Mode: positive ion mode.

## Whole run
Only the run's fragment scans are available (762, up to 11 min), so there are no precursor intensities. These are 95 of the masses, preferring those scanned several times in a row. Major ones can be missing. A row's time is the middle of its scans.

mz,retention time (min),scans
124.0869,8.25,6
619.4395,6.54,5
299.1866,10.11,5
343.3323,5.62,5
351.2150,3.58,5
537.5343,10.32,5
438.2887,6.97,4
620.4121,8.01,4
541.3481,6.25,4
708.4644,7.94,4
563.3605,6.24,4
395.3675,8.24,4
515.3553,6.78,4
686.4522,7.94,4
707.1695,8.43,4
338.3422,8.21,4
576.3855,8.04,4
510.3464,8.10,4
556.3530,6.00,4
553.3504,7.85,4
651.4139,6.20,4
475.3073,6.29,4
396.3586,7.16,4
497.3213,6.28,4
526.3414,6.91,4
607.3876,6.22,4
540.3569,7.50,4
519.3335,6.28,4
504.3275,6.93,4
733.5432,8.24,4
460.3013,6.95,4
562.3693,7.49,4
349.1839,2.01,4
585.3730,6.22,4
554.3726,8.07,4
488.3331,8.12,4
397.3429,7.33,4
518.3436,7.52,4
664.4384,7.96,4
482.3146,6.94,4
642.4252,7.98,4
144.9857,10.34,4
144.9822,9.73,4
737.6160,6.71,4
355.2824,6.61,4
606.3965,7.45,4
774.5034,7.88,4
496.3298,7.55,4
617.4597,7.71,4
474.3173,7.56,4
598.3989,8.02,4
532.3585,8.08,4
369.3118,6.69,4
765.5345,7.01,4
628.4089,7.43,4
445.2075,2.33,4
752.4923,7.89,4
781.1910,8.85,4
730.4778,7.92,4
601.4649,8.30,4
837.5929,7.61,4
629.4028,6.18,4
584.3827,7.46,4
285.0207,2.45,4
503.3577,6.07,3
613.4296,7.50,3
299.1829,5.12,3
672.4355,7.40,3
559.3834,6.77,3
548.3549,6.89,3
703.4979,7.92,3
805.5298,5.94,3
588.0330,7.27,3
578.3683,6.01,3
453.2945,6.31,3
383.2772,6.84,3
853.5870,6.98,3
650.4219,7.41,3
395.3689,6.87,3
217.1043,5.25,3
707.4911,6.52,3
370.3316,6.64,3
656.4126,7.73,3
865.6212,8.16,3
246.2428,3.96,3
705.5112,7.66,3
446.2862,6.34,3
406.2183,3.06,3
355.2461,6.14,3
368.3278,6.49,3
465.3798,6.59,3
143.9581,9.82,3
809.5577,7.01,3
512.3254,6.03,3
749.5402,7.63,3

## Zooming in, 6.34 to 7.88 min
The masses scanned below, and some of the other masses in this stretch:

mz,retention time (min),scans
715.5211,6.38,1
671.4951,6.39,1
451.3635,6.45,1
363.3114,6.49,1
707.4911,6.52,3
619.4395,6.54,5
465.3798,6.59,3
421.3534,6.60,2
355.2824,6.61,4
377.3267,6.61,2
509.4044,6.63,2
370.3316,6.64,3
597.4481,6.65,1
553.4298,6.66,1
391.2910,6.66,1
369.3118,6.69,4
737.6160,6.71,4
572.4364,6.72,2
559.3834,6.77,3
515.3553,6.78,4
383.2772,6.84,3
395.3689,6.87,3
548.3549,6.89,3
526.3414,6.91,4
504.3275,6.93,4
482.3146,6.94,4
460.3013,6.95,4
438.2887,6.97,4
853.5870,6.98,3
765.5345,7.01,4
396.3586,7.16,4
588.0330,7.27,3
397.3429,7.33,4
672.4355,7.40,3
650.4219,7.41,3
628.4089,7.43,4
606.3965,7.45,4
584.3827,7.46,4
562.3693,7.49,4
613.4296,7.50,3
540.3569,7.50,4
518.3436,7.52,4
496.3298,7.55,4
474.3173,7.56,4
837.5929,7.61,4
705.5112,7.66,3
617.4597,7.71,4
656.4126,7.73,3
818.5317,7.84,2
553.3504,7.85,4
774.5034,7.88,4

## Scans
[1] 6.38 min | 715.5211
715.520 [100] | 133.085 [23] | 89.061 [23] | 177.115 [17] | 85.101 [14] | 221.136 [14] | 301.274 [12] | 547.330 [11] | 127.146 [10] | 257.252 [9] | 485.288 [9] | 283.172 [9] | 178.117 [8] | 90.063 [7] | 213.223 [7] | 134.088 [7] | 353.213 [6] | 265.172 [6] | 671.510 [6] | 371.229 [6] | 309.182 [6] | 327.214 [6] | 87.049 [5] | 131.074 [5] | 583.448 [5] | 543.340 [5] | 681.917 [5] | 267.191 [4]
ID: C36H75O13+; most likely C36H74O13 as [M+H]+. No structure assigned.

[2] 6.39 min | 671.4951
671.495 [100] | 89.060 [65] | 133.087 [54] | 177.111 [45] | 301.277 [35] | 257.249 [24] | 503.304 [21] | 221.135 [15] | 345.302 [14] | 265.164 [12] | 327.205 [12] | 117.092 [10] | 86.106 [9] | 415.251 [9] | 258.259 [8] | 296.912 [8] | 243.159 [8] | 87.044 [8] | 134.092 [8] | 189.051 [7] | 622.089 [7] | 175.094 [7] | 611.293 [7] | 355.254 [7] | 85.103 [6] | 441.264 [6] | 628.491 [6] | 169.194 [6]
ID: Ion formula probably C34H71O12+. This scan alone may not settle the call.

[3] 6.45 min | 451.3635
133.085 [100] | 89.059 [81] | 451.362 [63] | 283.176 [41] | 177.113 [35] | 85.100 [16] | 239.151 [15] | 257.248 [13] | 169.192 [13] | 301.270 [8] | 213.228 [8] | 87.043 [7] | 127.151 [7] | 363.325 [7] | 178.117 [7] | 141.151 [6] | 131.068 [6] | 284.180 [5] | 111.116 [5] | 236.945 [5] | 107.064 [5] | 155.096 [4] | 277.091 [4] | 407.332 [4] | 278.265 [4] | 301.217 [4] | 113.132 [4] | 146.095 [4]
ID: C24H51O7+; most likely C24H50O7 as [M+H]+. No structure assigned. (p = 0.89). Class: Organooxygen compounds. This scan alone may not settle the call.
Peak assignments:
  87.043: C4H7O2+
  111.116: C8H15+
  113.132: C8H17+
  451.362: C24H51O7+ (precursor)
Candidates for C24H50O7 [M+H]+, with the chance of each:
  45% Hexaethylene glycol monododecyl ether, CCCCCCCCCCCCOCCOCCOCCOCCOCCOCCO
  55% none of these

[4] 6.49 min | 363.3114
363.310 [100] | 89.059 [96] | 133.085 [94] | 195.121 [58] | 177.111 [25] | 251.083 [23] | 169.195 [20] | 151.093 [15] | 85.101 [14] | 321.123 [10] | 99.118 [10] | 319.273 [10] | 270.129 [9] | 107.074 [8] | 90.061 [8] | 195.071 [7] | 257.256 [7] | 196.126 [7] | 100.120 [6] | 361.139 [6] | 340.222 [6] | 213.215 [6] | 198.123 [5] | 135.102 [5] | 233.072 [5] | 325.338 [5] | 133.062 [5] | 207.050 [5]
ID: Tentatively 3,6,9,12-Tetraoxatetracosan-1-ol, CCCCCCCCCCCCOCCOCCOCCOCCO or a related isomer (C20H42O5, [M+H]+). This scan alone may not settle the call. (p = 0.54).
Peak assignments:
  85.101: C6H13+
  135.102: C6H15O3+
  169.195: C12H25+
  363.310: C20H43O5+ (precursor)
Candidates for C20H42O5 [M+H]+, with the chance of each:
  34% 3,6,9,12-Tetraoxatetracosan-1-ol, CCCCCCCCCCCCOCCOCCOCCOCCO
  3% 2-[2-[2-[2-(2-methylundecoxy)ethoxy]ethoxy]ethoxy]ethanol, CCCCCCCCCC(C)COCCOCCOCCOCCO
  63% none of these

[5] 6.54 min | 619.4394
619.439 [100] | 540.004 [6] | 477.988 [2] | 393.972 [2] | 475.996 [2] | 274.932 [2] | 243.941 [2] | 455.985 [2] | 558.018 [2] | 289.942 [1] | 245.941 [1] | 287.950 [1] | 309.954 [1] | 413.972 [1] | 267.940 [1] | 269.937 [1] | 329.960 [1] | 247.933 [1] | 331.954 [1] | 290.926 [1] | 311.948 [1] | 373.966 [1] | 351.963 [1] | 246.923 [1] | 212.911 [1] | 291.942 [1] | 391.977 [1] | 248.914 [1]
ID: Ion formula probably C31H64NaO10+. Another ion of the same compound would help confirm this.

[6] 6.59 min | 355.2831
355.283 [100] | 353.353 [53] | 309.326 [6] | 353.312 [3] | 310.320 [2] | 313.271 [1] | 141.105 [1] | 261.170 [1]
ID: Ion formula probably C21H39O4+. This scan alone may not settle the call.

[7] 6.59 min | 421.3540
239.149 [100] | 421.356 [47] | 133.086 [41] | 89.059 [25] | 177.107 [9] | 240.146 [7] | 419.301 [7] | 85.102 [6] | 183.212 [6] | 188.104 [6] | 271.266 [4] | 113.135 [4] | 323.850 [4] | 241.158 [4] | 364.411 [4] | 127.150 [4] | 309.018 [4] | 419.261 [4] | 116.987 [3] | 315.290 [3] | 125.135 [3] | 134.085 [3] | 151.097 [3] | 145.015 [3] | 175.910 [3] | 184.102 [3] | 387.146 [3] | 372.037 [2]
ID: C23H49O6+; most likely C23H48O6 as [M+H]+. No structure assigned. This scan alone may not settle the call. (p = 0.76).
Peak assignments:
  239.149: C10H23O6+
  421.356: C23H49O6+ (precursor)
Candidates for C23H48O6 [M+H]+, with the chance of each:
  31% 2-[2-[2-[2-(2-tridecoxyethoxy)ethoxy]ethoxy]ethoxy]ethanol, CCCCCCCCCCCCCOCCOCCOCCOCCOCCO
  3% CCCCCCCOCCOCCOCCOCCOCCOCCCCCC
  3% CCCCCCCCOCCOCCOCCOCCOCCOCCCCC
  3% CCCCCCCCC(CCCC)OCCOCCOCCOCCOCCO
  60% none of these

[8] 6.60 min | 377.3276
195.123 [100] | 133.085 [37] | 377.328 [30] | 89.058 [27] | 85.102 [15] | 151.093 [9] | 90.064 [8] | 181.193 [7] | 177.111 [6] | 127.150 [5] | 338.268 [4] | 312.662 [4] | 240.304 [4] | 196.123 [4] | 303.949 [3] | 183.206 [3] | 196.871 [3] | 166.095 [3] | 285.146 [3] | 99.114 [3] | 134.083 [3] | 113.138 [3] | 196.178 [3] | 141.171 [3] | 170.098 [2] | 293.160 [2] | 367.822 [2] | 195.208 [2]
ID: Ion formula probably C21H45O5+. This scan alone may not settle the call. (p = 0.74).
Peak assignments:
  85.102: C6H13+
  195.123: C8H19O5+
  377.328: C21H45O5+ (precursor)
Candidates for C21H44O5 [M+H]+, with the chance of each:
  24% 2-[2-[2-(2-tridecoxyethoxy)ethoxy]ethoxy]ethanol, CCCCCCCCCCCCCOCCOCCOCCOCCO
  76% none of these

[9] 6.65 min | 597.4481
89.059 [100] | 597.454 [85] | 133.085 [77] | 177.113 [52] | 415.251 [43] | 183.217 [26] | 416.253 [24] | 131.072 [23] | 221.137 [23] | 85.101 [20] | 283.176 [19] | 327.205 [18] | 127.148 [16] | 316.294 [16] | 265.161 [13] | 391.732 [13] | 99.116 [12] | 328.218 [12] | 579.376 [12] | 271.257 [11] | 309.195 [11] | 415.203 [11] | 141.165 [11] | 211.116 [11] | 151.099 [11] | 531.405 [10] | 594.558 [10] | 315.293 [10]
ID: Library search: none. Formula: undetermined. Low-mass fragments fit 127.148 C9H19+, 89.059 C4H9O2+, 85.101 C6H13+. Commonly read as 89.059 (polyethylene glycol unit), though other structures fit.

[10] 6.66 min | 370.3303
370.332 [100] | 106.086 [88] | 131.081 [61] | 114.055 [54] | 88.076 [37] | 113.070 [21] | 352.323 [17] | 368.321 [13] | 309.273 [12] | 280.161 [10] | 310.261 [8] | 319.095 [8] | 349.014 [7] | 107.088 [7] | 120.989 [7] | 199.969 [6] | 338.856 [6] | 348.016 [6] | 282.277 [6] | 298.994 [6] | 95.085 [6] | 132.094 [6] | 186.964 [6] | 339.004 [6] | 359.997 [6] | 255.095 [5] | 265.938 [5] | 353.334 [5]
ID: The ion is C22H44NO3+. This scan alone may not settle the call. (p = 0.97).
Peak assignments:
  88.076: C4H10NO+
  95.085: C7H11+
  106.086: C4H12NO2+
  114.055: C5H8NO2+
  370.332: C22H44NO3+ (precursor)

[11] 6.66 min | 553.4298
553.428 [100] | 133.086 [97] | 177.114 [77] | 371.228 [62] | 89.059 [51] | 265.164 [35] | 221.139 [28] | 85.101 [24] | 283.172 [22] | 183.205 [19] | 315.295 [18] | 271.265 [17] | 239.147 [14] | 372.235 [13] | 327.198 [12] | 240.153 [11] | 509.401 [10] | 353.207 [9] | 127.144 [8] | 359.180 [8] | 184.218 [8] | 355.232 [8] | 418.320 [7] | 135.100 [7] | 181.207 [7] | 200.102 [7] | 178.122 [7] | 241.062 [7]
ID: C29H61O9+; most likely C29H60O9 as [M+H]+. No structure assigned. This scan alone may not settle the call. (p = 0.70).
Peak assignments:
  85.101: C6H13+
  89.059: C4H9O2+
  133.086: C6H13O3+
  265.164: C12H25O6+
  355.232: C16H35O8+
  371.228: C16H35O9+
  553.428: C29H61O9+ (precursor)

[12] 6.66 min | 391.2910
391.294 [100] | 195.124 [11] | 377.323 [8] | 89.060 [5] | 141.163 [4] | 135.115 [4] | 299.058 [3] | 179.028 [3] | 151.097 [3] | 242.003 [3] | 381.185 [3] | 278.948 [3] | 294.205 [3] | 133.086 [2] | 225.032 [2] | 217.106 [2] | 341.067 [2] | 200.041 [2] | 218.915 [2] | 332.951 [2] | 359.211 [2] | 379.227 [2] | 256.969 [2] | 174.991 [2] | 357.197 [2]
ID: Ion formula probably C21H40N2NaO3+. Another ion of the same compound would help confirm this.

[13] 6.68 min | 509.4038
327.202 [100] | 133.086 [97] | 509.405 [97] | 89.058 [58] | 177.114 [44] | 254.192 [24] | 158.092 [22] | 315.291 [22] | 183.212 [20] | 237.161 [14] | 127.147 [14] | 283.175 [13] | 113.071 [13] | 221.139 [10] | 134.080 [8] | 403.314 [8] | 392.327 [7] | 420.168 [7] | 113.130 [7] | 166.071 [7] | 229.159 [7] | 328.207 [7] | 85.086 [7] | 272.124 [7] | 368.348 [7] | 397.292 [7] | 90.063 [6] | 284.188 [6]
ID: Ion formula probably C27H57O8+. This scan alone may not settle the call.

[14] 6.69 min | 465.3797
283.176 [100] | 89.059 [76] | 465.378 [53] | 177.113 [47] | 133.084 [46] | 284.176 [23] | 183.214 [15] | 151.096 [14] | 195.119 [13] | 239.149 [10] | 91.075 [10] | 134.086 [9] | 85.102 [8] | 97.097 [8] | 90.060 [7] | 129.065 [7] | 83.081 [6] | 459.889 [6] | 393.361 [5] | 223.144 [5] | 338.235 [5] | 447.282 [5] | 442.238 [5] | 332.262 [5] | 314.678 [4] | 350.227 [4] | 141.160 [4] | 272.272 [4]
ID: The ion is C25H53O7+. This scan alone may not settle the call.

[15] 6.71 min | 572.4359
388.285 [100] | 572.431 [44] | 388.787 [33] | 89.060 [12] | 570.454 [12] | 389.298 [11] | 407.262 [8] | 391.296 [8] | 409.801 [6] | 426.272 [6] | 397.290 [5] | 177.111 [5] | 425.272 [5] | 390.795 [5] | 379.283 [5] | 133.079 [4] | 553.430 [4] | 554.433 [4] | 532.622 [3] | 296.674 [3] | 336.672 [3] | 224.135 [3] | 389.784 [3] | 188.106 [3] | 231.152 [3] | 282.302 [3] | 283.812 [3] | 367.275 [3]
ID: Ion formula probably C28H62NO10+. This spectrum alone may not be enough to confirm it. Some main peaks are unassigned, so the spectrum may be mixed.

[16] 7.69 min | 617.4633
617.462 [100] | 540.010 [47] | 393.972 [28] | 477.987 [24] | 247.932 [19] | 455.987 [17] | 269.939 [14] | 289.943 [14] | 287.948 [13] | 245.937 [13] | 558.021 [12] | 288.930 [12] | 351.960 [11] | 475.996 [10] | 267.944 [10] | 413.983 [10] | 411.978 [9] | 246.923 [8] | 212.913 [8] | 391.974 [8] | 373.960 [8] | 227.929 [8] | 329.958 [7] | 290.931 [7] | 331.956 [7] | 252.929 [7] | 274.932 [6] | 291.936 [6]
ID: Ion formula probably C32H66NaO9+. Another ion of the same compound would help confirm this. Some main peaks are unassigned, so the spectrum may be mixed.

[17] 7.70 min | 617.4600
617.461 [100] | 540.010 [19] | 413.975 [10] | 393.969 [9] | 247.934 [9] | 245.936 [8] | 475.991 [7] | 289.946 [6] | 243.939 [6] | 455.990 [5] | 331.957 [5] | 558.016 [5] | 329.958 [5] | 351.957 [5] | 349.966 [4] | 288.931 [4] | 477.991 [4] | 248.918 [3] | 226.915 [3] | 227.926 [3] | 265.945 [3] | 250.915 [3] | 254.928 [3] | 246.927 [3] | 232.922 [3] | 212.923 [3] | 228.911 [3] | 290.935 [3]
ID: Ion formula probably C32H66NaO9+. Another ion of the same compound would help confirm this.

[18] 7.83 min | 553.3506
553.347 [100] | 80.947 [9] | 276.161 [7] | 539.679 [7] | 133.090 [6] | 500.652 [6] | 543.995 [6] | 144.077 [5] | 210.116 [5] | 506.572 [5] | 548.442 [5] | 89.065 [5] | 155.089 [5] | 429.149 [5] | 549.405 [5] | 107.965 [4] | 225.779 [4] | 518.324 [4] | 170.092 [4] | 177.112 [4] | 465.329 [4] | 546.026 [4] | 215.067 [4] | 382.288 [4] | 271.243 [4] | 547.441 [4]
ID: Ion formula probably C32H50NaO6+. This scan alone may not settle the call.

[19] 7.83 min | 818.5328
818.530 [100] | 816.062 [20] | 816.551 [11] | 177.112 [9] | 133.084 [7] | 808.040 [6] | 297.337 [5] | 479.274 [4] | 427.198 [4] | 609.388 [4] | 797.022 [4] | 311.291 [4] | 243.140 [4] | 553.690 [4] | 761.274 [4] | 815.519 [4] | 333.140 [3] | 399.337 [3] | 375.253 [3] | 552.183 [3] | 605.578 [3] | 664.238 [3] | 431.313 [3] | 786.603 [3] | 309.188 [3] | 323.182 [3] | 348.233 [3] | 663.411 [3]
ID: Ion formula probably C46H77NO9P+. This scan alone may not settle the call.

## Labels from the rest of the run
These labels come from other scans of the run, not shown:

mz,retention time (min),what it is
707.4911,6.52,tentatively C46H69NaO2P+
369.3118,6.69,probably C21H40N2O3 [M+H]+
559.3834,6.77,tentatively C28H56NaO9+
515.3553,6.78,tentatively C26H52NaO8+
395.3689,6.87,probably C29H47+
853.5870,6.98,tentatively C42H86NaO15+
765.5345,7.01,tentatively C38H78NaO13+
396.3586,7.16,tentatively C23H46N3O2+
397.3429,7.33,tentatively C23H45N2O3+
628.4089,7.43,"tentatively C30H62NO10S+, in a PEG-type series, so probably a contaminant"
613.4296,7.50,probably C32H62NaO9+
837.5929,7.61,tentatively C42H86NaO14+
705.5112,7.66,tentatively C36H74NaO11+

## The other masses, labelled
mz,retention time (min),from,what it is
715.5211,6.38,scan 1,probably C36H74O13 [M+H]+
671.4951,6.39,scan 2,tentatively C34H71O12+
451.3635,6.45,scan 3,probably C24H50O7 [M+H]+
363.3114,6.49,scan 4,"tentatively 3,6,9,12-Tetraoxatetracosan-1-ol or an isomer, C20H42O5 [M+H]+, usually a lab contaminant"
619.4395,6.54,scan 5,tentatively C31H64NaO10+
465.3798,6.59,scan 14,"probably C25H53O7+, in a PEG-type series, so probably a contaminant"
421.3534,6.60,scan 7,"probably C23H48O6 [M+H]+, in a PEG-type series, so probably a contaminant"
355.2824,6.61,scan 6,tentatively C21H39O4+
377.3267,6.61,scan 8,"tentatively C21H45O5+, in a PEG-type series, so probably a contaminant"
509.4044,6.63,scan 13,"tentatively C27H57O8+, in a PEG-type series, so probably a contaminant"
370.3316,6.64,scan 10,probably C22H44NO3+
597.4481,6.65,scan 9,unassigned
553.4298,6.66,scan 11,"probably C29H60O9 [M+H]+, in a PEG-type series, so probably a contaminant"
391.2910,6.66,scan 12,tentatively C21H40N2NaO3+
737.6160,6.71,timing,probably [2M+H]+ of the molecule that gives 369.3118 (C21H40N2O3)
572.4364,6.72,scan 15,tentatively C28H62NO10+ (the spectrum may be mixed)
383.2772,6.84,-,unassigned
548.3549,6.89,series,"likely an ethoxylated polymer, one of a series with steps of C2H4O"
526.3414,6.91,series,"likely an ethoxylated polymer, one of a series with steps of C2H4O"
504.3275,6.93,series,"likely an ethoxylated polymer, one of a series with steps of C2H4O"
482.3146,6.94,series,"likely an ethoxylated polymer, one of a series with steps of C2H4O"
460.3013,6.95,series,"likely an ethoxylated polymer, one of a series with steps of C2H4O"
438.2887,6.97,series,"likely an ethoxylated polymer, one of a series with steps of C2H4O"
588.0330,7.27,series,"likely an ethoxylated polymer, one of a series with steps of C2H4O"
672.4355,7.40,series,"likely an ethoxylated polymer, one of a series with steps of C2H4O"
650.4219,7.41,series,"likely an ethoxylated polymer, one of a series with steps of C2H4O"
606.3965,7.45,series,"likely an ethoxylated polymer, one of a series with steps of C2H4O"
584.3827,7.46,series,"likely an ethoxylated polymer, one of a series with steps of C2H4O"
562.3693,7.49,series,"likely an ethoxylated polymer, one of a series with steps of C2H4O"
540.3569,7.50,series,"likely an ethoxylated polymer, one of a series with steps of C2H4O"
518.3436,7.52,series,"likely an ethoxylated polymer, one of a series with steps of C2H4O"
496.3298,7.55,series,"likely an ethoxylated polymer, one of a series with steps of C2H4O"
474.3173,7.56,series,"likely an ethoxylated polymer, one of a series with steps of C2H4O"
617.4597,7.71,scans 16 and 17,"tentatively C32H66NaO9+ (the spectrum may be mixed), in a PEG-type series, so probably a contaminant"
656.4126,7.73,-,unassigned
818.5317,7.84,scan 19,"tentatively C46H77NO9P+, in a PEG-type series, so probably a contaminant"
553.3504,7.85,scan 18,"tentatively C32H50NaO6+, in a PEG-type series, so probably a contaminant"
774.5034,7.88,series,"likely an ethoxylated polymer, one of a series with steps of C2H4O"

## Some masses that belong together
- At 6.69 min, 2 masses probably come from one molecule, C21H40N2O3: 369.3118 [M+H]+ and 737.6160 [2M+H]+.